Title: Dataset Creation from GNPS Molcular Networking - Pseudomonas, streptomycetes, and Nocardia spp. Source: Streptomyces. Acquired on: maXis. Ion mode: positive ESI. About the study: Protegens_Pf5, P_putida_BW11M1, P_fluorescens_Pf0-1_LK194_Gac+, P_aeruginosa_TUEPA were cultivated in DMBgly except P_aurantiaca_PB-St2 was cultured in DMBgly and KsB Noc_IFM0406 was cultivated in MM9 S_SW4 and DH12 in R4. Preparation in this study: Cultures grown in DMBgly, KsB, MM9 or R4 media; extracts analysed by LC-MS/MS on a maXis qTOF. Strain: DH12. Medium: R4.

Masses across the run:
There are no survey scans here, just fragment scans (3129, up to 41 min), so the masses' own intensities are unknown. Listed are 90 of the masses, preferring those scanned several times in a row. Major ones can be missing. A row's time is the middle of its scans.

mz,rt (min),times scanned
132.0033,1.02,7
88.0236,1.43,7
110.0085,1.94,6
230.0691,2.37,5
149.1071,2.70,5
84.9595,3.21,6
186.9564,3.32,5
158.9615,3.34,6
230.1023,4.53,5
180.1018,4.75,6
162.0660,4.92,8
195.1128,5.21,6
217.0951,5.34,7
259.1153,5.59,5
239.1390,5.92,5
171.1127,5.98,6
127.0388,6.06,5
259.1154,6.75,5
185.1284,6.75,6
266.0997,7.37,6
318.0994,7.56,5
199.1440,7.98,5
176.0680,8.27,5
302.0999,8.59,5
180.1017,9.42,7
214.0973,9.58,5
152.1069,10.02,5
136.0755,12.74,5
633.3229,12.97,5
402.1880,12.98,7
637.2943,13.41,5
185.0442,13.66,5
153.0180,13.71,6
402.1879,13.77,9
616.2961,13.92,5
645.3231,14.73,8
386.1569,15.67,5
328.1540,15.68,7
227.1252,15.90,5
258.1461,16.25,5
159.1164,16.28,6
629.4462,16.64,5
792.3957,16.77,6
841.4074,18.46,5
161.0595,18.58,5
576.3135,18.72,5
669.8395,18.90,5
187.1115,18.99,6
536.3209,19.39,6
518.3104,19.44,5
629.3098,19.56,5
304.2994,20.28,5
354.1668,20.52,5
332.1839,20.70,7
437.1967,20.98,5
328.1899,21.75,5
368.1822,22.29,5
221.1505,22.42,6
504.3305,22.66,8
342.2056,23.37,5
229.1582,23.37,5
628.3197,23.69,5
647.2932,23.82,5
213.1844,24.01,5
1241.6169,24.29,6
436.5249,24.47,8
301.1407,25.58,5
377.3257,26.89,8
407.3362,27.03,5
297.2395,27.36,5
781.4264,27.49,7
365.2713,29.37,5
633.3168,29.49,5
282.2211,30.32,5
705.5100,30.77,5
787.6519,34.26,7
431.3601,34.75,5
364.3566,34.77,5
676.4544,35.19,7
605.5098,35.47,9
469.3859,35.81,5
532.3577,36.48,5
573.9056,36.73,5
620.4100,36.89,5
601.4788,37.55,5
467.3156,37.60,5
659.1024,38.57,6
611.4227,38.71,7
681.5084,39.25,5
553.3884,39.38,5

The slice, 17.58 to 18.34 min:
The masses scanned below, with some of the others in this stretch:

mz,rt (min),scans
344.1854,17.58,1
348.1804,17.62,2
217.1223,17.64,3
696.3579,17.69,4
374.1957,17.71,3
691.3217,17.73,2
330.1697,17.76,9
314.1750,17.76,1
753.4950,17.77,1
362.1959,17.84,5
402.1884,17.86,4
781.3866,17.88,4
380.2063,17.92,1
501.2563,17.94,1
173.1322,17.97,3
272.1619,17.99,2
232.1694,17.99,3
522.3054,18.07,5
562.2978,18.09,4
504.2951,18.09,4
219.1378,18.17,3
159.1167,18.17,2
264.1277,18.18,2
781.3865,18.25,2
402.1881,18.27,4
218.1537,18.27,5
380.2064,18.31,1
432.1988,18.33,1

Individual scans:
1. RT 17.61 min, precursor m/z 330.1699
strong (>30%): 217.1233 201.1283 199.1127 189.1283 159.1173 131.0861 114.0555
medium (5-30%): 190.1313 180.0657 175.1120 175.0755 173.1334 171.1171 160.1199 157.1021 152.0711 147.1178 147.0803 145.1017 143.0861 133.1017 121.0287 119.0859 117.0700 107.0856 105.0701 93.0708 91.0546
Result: Ion formula C19H24NO4+; adduct and structure open. Estimated probability 0.93.
Peak formulas, by exact mass: m/z 91.0546 C7H7+ | m/z 93.0708 C7H9+ | m/z 105.0701 C8H9+ | m/z 107.0856 C8H11+ | m/z 114.0555 C5H8NO2+ | m/z 117.0700 C9H9+ | m/z 119.0859 C9H11+ | m/z 121.0287 C7H5O2+ | m/z 131.0861 C10H11+ | m/z 133.1017 C10H13+ | m/z 143.0861 C11H11+ | m/z 145.1017 C11H13+ | m/z 147.0803 C10H11O+ | m/z 147.1178 C11H15+ | m/z 152.0711 C8H10NO2+ | m/z 157.1021 C12H13+ | m/z 159.1173 C12H15+ | m/z 171.1171 C13H15+ | m/z 173.1334 C13H17+ | m/z 175.0755 C11H11O2+ | m/z 175.1120 C12H15O+ | m/z 180.0657 C9H10NO3+ | m/z 189.1283 C13H17O+ | m/z 199.1127 C14H15O+ | m/z 201.1283 C14H17O+ | m/z 217.1233 C14H17O2+

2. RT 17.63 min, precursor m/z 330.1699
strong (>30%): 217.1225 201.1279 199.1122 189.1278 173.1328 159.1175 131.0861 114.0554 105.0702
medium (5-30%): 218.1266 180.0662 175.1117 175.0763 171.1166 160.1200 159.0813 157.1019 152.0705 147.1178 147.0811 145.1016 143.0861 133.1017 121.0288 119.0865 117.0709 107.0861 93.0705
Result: C19H24NO4+; most likely C19H23NO4 as [M+H]+. No structure assigned. Estimated probability 0.75.
Peak formulas, by exact mass: m/z 93.0705 C7H9+ | m/z 105.0702 C8H9+ | m/z 107.0861 C8H11+ | m/z 114.0554 C5H8NO2+ | m/z 117.0709 C9H9+ | m/z 119.0865 C9H11+ | m/z 121.0288 C7H5O2+ | m/z 131.0861 C10H11+ | m/z 133.1017 C10H13+ | m/z 143.0861 C11H11+ | m/z 145.1016 C11H13+ | m/z 147.0811 C10H11O+ | m/z 147.1178 C11H15+ | m/z 152.0705 C8H10NO2+ | m/z 157.1019 C12H13+ | m/z 159.0813 C11H11O+ | m/z 159.1175 C12H15+ | m/z 171.1166 C13H15+ | m/z 173.1328 C13H17+ | m/z 175.0763 C11H11O2+ | m/z 175.1117 C12H15O+ | m/z 180.0662 C9H10NO3+ | m/z 189.1278 C13H17O+ | m/z 199.1122 C14H15O+ | m/z 201.1279 C14H17O+ | m/z 217.1225 C14H17O2+

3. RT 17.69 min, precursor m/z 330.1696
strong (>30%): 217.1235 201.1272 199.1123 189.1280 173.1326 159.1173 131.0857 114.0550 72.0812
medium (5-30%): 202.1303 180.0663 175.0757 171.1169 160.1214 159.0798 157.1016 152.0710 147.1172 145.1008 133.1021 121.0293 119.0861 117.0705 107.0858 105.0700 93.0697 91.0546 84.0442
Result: C19H24NO4+; most likely C19H23NO4 as [M+H]+. No structure assigned. Estimated probability 0.75.
Peak formulas, by exact mass: m/z 72.0812 C4H10N+ | m/z 84.0442 C4H6NO+ | m/z 91.0546 C7H7+ | m/z 93.0697 C7H9+ | m/z 105.0700 C8H9+ | m/z 107.0858 C8H11+ | m/z 114.0550 C5H8NO2+ | m/z 117.0705 C9H9+ | m/z 119.0861 C9H11+ | m/z 121.0293 C7H5O2+ | m/z 131.0857 C10H11+ | m/z 133.1021 C10H13+ | m/z 145.1008 C11H13+ | m/z 147.1172 C11H15+ | m/z 152.0710 C8H10NO2+ | m/z 157.1016 C12H13+ | m/z 159.0798 C11H11O+ | m/z 159.1173 C12H15+ | m/z 171.1169 C13H15+ | m/z 173.1326 C13H17+ | m/z 175.0757 C11H11O2+ | m/z 180.0663 C9H10NO3+ | m/z 189.1280 C13H17O+ | m/z 199.1123 C14H15O+ | m/z 201.1272 C14H17O+ | m/z 217.1235 C14H17O2+

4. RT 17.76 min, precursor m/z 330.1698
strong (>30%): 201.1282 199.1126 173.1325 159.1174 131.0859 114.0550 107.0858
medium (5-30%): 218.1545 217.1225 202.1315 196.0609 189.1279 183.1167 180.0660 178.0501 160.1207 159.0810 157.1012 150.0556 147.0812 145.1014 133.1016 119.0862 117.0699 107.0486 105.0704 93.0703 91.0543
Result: Ion formula C19H24NO4+; adduct and structure open. Estimated probability 0.93.
Peak formulas, by exact mass: m/z 91.0543 C7H7+ | m/z 93.0703 C7H9+ | m/z 105.0704 C8H9+ | m/z 107.0486 C7H7O+ | m/z 107.0858 C8H11+ | m/z 114.0550 C5H8NO2+ | m/z 117.0699 C9H9+ | m/z 119.0862 C9H11+ | m/z 131.0859 C10H11+ | m/z 133.1016 C10H13+ | m/z 145.1014 C11H13+ | m/z 147.0812 C10H11O+ | m/z 150.0556 C8H8NO2+ | m/z 157.1012 C12H13+ | m/z 159.0810 C11H11O+ | m/z 159.1174 C12H15+ | m/z 173.1325 C13H17+ | m/z 178.0501 C9H8NO3+ | m/z 180.0660 C9H10NO3+ | m/z 183.1167 C14H15+ | m/z 189.1279 C13H17O+ | m/z 196.0609 C9H10NO4+ | m/z 199.1126 C14H15O+ | m/z 201.1282 C14H17O+ | m/z 217.1225 C14H17O2+ | m/z 218.1545 C14H20NO+

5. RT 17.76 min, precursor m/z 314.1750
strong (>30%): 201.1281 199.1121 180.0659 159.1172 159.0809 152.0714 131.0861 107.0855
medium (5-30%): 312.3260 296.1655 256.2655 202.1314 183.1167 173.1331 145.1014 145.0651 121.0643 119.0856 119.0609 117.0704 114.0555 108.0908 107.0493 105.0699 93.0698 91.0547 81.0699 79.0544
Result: Ion formula C19H24NO3+; adduct and structure open. Estimated probability 0.99.
Peak formulas, by exact mass: m/z 79.0544 C6H7+ | m/z 81.0699 C6H9+ | m/z 91.0547 C7H7+ | m/z 93.0698 C7H9+ | m/z 105.0699 C8H9+ | m/z 107.0493 C7H7O+ | m/z 107.0855 C8H11+ | m/z 114.0555 C5H8NO2+ | m/z 117.0704 C9H9+ | m/z 119.0856 C9H11+ | m/z 121.0643 C8H9O+ | m/z 131.0861 C10H11+ | m/z 145.0651 C10H9O+ | m/z 145.1014 C11H13+ | m/z 152.0714 C8H10NO2+ | m/z 159.0809 C11H11O+ | m/z 159.1172 C12H15+ | m/z 173.1331 C13H17+ | m/z 180.0659 C9H10NO3+ | m/z 183.1167 C14H15+ | m/z 199.1121 C14H15O+ | m/z 201.1281 C14H17O+ | m/z 296.1655 C19H22NO2+

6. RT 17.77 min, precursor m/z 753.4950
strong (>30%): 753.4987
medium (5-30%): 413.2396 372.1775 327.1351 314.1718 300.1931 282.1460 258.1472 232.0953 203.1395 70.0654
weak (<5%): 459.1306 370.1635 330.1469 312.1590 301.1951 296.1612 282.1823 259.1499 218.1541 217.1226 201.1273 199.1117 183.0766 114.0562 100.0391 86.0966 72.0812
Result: Low-mass fragments fit 100.0391 C4H6NO2+, 86.0966 C5H12N+, 72.0812 C4H10N+, 70.0654 C4H8N+. Commonly read as 86.0966 (leucine or isoleucine immonium), 70.0654 (proline immonium), though other structures fit.

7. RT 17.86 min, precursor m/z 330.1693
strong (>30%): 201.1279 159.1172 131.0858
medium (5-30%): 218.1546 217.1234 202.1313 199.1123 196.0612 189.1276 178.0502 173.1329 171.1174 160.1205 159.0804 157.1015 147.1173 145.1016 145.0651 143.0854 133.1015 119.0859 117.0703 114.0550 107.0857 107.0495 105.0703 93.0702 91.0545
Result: C19H24NO4+; most likely C19H23NO4 as [M+H]+. No structure assigned. Estimated probability 0.75.
Peak formulas, by exact mass: m/z 91.0545 C7H7+ | m/z 93.0702 C7H9+ | m/z 105.0703 C8H9+ | m/z 107.0495 C7H7O+ | m/z 107.0857 C8H11+ | m/z 114.0550 C5H8NO2+ | m/z 117.0703 C9H9+ | m/z 119.0859 C9H11+ | m/z 131.0858 C10H11+ | m/z 133.1015 C10H13+ | m/z 143.0854 C11H11+ | m/z 145.0651 C10H9O+ | m/z 145.1016 C11H13+ | m/z 147.1173 C11H15+ | m/z 157.1015 C12H13+ | m/z 159.0804 C11H11O+ | m/z 159.1172 C12H15+ | m/z 171.1174 C13H15+ | m/z 173.1329 C13H17+ | m/z 178.0502 C9H8NO3+ | m/z 189.1276 C13H17O+ | m/z 196.0612 C9H10NO4+ | m/z 199.1123 C14H15O+ | m/z 201.1279 C14H17O+ | m/z 217.1234 C14H17O2+ | m/z 218.1546 C14H20NO+

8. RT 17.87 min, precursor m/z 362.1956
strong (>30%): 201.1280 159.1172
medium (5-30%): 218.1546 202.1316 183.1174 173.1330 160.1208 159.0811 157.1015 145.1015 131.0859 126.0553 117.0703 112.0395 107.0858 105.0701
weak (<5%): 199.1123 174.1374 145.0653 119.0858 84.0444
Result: Ion formula C20H28NO5+; adduct and structure open. Estimated probability 0.99.
Peak formulas, by exact mass: m/z 84.0444 C4H6NO+ | m/z 105.0701 C8H9+ | m/z 107.0858 C8H11+ | m/z 112.0395 C5H6NO2+ | m/z 117.0703 C9H9+ | m/z 126.0553 C6H8NO2+ | m/z 131.0859 C10H11+ | m/z 145.1015 C11H13+ | m/z 157.1015 C12H13+ | m/z 159.0811 C11H11O+ | m/z 159.1172 C12H15+ | m/z 173.1330 C13H17+ | m/z 183.1174 C14H15+ | m/z 199.1123 C14H15O+ | m/z 201.1280 C14H17O+ | m/z 218.1546 C14H20NO+

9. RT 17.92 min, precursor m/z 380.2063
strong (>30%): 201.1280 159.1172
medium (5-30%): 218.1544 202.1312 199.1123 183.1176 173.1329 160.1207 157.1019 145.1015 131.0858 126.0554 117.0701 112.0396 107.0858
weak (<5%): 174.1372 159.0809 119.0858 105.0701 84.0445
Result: Ion formula C20H30NO6+; adduct and structure open. Estimated probability 0.97.
Peak formulas, by exact mass: m/z 84.0445 C4H6NO+ | m/z 105.0701 C8H9+ | m/z 107.0858 C8H11+ | m/z 112.0396 C5H6NO2+ | m/z 117.0701 C9H9+ | m/z 119.0858 C9H11+ | m/z 126.0554 C6H8NO2+ | m/z 131.0858 C10H11+ | m/z 145.1015 C11H13+ | m/z 157.1019 C12H13+ | m/z 159.0809 C11H11O+ | m/z 159.1172 C12H15+ | m/z 173.1329 C13H17+ | m/z 183.1176 C14H15+ | m/z 199.1123 C14H15O+ | m/z 201.1280 C14H17O+ | m/z 218.1544 C14H20NO+

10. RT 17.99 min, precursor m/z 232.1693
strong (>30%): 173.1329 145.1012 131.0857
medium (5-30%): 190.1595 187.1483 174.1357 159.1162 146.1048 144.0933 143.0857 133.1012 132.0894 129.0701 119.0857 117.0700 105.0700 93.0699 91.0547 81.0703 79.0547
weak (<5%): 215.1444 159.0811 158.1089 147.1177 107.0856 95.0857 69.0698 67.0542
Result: Ion formula C15H22NO+; adduct and structure open. Estimated probability 0.99.
Peak formulas, by exact mass: m/z 67.0542 C5H7+ | m/z 79.0547 C6H7+ | m/z 81.0703 C6H9+ | m/z 91.0547 C7H7+ | m/z 93.0699 C7H9+ | m/z 105.0700 C8H9+ | m/z 117.0700 C9H9+ | m/z 119.0857 C9H11+ | m/z 129.0701 C10H9+ | m/z 131.0857 C10H11+ | m/z 133.1012 C10H13+ | m/z 143.0857 C11H11+ | m/z 145.1012 C11H13+ | m/z 159.1162 C12H15+ | m/z 173.1329 C13H17+ | m/z 187.1483 C14H19+ | m/z 190.1595 C13H20N+

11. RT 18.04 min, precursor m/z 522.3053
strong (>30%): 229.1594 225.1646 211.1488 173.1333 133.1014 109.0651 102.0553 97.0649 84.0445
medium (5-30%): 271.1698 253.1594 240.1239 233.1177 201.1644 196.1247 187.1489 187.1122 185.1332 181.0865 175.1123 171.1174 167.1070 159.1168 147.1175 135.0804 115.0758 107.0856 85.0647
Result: Ion formula C28H44NO8+; adduct and structure open. Estimated probability 1.00.
Peak formulas, by exact mass: m/z 84.0445 C4H6NO+ | m/z 85.0647 C5H9O+ | m/z 97.0649 C6H9O+ | m/z 102.0553 C4H8NO2+ | m/z 107.0856 C8H11+ | m/z 109.0651 C7H9O+ | m/z 115.0758 C6H11O2+ | m/z 133.1014 C10H13+ | m/z 135.0804 C9H11O+ | m/z 147.1175 C11H15+ | m/z 159.1168 C12H15+ | m/z 167.1070 C10H15O2+ | m/z 171.1174 C13H15+ | m/z 173.1333 C13H17+ | m/z 175.1123 C12H15O+ | m/z 181.0865 C10H13O3+ | m/z 185.1332 C14H17+ | m/z 187.1122 C13H15O+ | m/z 187.1489 C14H19+ | m/z 196.1247 C15H16+• | m/z 201.1644 C15H21+ | m/z 211.1488 C16H19+ | m/z 225.1646 C17H21+ | m/z 229.1594 C16H21O+ | m/z 233.1177 C14H17O3+ | m/z 240.1239 C12H18NO4+ | m/z 253.1594 C18H21O+ | m/z 271.1698 C18H23O2+

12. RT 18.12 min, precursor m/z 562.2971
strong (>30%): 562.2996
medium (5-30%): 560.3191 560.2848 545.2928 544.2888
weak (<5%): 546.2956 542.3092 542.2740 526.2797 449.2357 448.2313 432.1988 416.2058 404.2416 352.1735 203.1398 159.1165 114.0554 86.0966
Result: C28H45NNaO9+; most likely C28H45NO9 as [M+Na]+. No structure assigned. Estimated probability 0.81.
Peak formulas, by exact mass: m/z 86.0966 C5H12N+ | m/z 352.1735 C16H27NNaO6+ | m/z 404.2416 C21H35NNaO5+ | m/z 416.2058 C21H31NNaO6+ | m/z 432.1988 C21H31NNaO7+ | m/z 448.2313 C22H35NNaO7+ | m/z 544.2888 C28H43NNaO8+ | m/z 562.2996 C28H45NNaO9+ precursor

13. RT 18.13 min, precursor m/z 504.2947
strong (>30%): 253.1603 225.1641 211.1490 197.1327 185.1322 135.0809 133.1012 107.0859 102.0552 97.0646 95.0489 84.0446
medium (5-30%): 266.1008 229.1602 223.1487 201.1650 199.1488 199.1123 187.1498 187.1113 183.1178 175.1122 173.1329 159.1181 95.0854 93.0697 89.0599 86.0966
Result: Ion formula C28H42NO7+; adduct and structure open. Estimated probability 0.97.
Peak formulas, by exact mass: m/z 84.0446 C4H6NO+ | m/z 86.0966 C5H12N+ | m/z 93.0697 C7H9+ | m/z 95.0489 C6H7O+ | m/z 95.0854 C7H11+ | m/z 97.0646 C6H9O+ | m/z 102.0552 C4H8NO2+ | m/z 107.0859 C8H11+ | m/z 133.1012 C10H13+ | m/z 135.0809 C9H11O+ | m/z 173.1329 C13H17+ | m/z 175.1122 C12H15O+ | m/z 183.1178 C14H15+ | m/z 185.1322 C14H17+ | m/z 187.1113 C13H15O+ | m/z 197.1327 C15H17+ | m/z 199.1123 C14H15O+ | m/z 199.1488 C15H19+ | m/z 201.1650 C15H21+ | m/z 211.1490 C16H19+ | m/z 223.1487 C17H19+ | m/z 225.1641 C17H21+

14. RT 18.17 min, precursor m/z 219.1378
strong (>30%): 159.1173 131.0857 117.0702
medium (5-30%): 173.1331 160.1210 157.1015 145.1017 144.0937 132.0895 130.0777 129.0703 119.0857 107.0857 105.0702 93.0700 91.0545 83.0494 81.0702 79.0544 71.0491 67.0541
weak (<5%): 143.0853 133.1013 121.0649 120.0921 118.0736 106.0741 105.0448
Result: Ion formula C14H19O2+; adduct and structure open. Estimated probability 1.00.
Peak formulas, by exact mass: m/z 67.0541 C5H7+ | m/z 71.0491 C4H7O+ | m/z 79.0544 C6H7+ | m/z 81.0702 C6H9+ | m/z 83.0494 C5H7O+ | m/z 91.0545 C7H7+ | m/z 93.0700 C7H9+ | m/z 105.0702 C8H9+ | m/z 107.0857 C8H11+ | m/z 117.0702 C9H9+ | m/z 119.0857 C9H11+ | m/z 121.0649 C8H9O+ | m/z 129.0703 C10H9+ | m/z 130.0777 C10H10+• | m/z 131.0857 C10H11+ | m/z 133.1013 C10H13+ | m/z 143.0853 C11H11+ | m/z 144.0937 C11H12+• | m/z 145.1017 C11H13+ | m/z 157.1015 C12H13+ | m/z 159.1173 C12H15+ | m/z 173.1331 C13H17+

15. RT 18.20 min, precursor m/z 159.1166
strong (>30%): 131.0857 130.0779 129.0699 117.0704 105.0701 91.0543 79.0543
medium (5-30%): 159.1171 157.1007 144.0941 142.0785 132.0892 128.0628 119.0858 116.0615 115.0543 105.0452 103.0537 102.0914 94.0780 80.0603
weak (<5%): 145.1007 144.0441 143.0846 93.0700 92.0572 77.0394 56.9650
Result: Ion formula C12H15+; adduct and structure open. Estimated probability 0.99.
Peak formulas, by exact mass: m/z 79.0543 C6H7+ | m/z 91.0543 C7H7+ | m/z 103.0537 C8H7+ | m/z 105.0701 C8H9+ | m/z 115.0543 C9H7+ | m/z 116.0615 C9H8+• | m/z 117.0704 C9H9+ | m/z 119.0858 C9H11+ | m/z 129.0699 C10H9+ | m/z 130.0779 C10H10+• | m/z 131.0857 C10H11+ | m/z 144.0941 C11H12+• | m/z 145.1007 C11H13+ | m/z 159.1171 C12H15+ precursor

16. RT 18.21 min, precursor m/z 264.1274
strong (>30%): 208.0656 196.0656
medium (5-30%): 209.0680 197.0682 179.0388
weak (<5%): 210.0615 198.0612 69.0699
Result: C12H18N5S+; most likely C12H17N5S as [M+H]+. No structure assigned. Estimated probability 0.98. Class: Imidazopyrimidines.
Peak formulas, by exact mass: m/z 69.0699 C5H9+ | m/z 179.0388 C7H7N4S+ | m/z 196.0656 C7H10N5S+ | m/z 208.0656 C8H10N5S+
Ranked candidates for C12H17N5S [M+H]+: CSc1nc(NCC=C(C)C)c2ncn(C)c2n1: 50% | CSc1nc(NCC=C(C)C)c2c(ncn2C)n1: 9% | CSc1nc(NCC=C(C)C)c2n[nH]c(C)c2n1: 3% | something else: 38%

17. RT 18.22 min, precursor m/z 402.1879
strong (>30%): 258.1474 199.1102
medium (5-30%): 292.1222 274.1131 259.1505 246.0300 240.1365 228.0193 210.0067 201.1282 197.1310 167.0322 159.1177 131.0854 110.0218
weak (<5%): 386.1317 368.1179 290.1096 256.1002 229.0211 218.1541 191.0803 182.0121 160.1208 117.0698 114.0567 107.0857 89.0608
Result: C20H29NNaO6+; most likely C20H29NO6 as [M+Na]+. No structure assigned. Estimated probability 0.97.
Peak formulas, by exact mass: m/z 110.0218 C3H5NNaO2+ | m/z 131.0854 C10H11+ | m/z 159.1177 C12H15+ | m/z 167.0322 C6H8NaO4+ | m/z 199.1102 C12H16NaO+ | m/z 201.1282 C14H17O+ | m/z 218.1541 C14H20NO+ | m/z 240.1365 C14H19NNaO+ | m/z 258.1474 C14H21NNaO2+

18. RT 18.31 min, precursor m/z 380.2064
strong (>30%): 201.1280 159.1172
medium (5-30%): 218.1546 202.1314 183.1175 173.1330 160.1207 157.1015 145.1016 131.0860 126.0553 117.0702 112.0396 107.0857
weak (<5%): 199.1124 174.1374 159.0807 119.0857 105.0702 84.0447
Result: Comes out with scan 17, and together they fit one molecule, C20H29NO6, as [M+Na]+ there and [M+H]+ here. The ion is then C20H30NO6+.
Peak formulas, by exact mass: m/z 107.0857 C8H11+ | m/z 112.0396 C5H6NO2+ | m/z 117.0702 C9H9+ | m/z 126.0553 C6H8NO2+ | m/z 131.0860 C10H11+ | m/z 145.1016 C11H13+ | m/z 157.1015 C12H13+ | m/z 159.0807 C11H11O+ | m/z 159.1172 C12H15+ | m/z 173.1330 C13H17+ | m/z 183.1175 C14H15+ | m/z 199.1124 C14H15O+ | m/z 201.1280 C14H17O+ | m/z 218.1546 C14H20NO+

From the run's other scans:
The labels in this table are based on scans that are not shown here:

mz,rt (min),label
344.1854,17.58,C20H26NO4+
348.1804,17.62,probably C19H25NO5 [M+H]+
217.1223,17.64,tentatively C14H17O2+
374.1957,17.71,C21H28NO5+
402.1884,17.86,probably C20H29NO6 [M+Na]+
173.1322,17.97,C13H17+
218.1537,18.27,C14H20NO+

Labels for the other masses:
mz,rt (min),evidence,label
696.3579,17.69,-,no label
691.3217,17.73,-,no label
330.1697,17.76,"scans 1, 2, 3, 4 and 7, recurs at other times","probably C19H23NO4 [M+H]+ (perhaps background, or a peak's tail)"
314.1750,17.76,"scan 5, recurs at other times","C19H24NO3+ (perhaps background, or a peak's tail)"
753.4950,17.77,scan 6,no label
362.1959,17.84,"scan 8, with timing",probably [M+H-H2O]+ of the molecule that gives 402.1884 (C20H29NO6)
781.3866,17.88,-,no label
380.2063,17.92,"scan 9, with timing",probably [M+H]+ of the molecule that gives 402.1884 (C20H29NO6)
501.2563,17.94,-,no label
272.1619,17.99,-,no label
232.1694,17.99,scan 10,C15H22NO+
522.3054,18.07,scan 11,C28H44NO8+
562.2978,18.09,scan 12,probably C28H45NO9 [M+Na]+
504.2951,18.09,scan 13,C28H42NO7+
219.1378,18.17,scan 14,C14H19O2+
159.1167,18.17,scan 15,C12H15+
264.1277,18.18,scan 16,probably C12H17N5S [M+H]+
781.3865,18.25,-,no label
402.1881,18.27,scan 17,probably C20H29NO6 [M+Na]+
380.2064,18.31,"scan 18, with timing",probably [M+H]+ of the molecule that gives 402.1881 (C20H29NO6)
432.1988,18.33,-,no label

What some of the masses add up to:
- At 17.86 min, 3 masses probably come from one molecule, C20H29NO6: 402.1884 [M+Na]+, 380.2063 [M+H]+ and 362.1959 [M+H-H2O]+.
- At 18.27 min, 2 masses probably come from one molecule, C20H29NO6: 402.1881 [M+Na]+ and 380.2064 [M+H]+.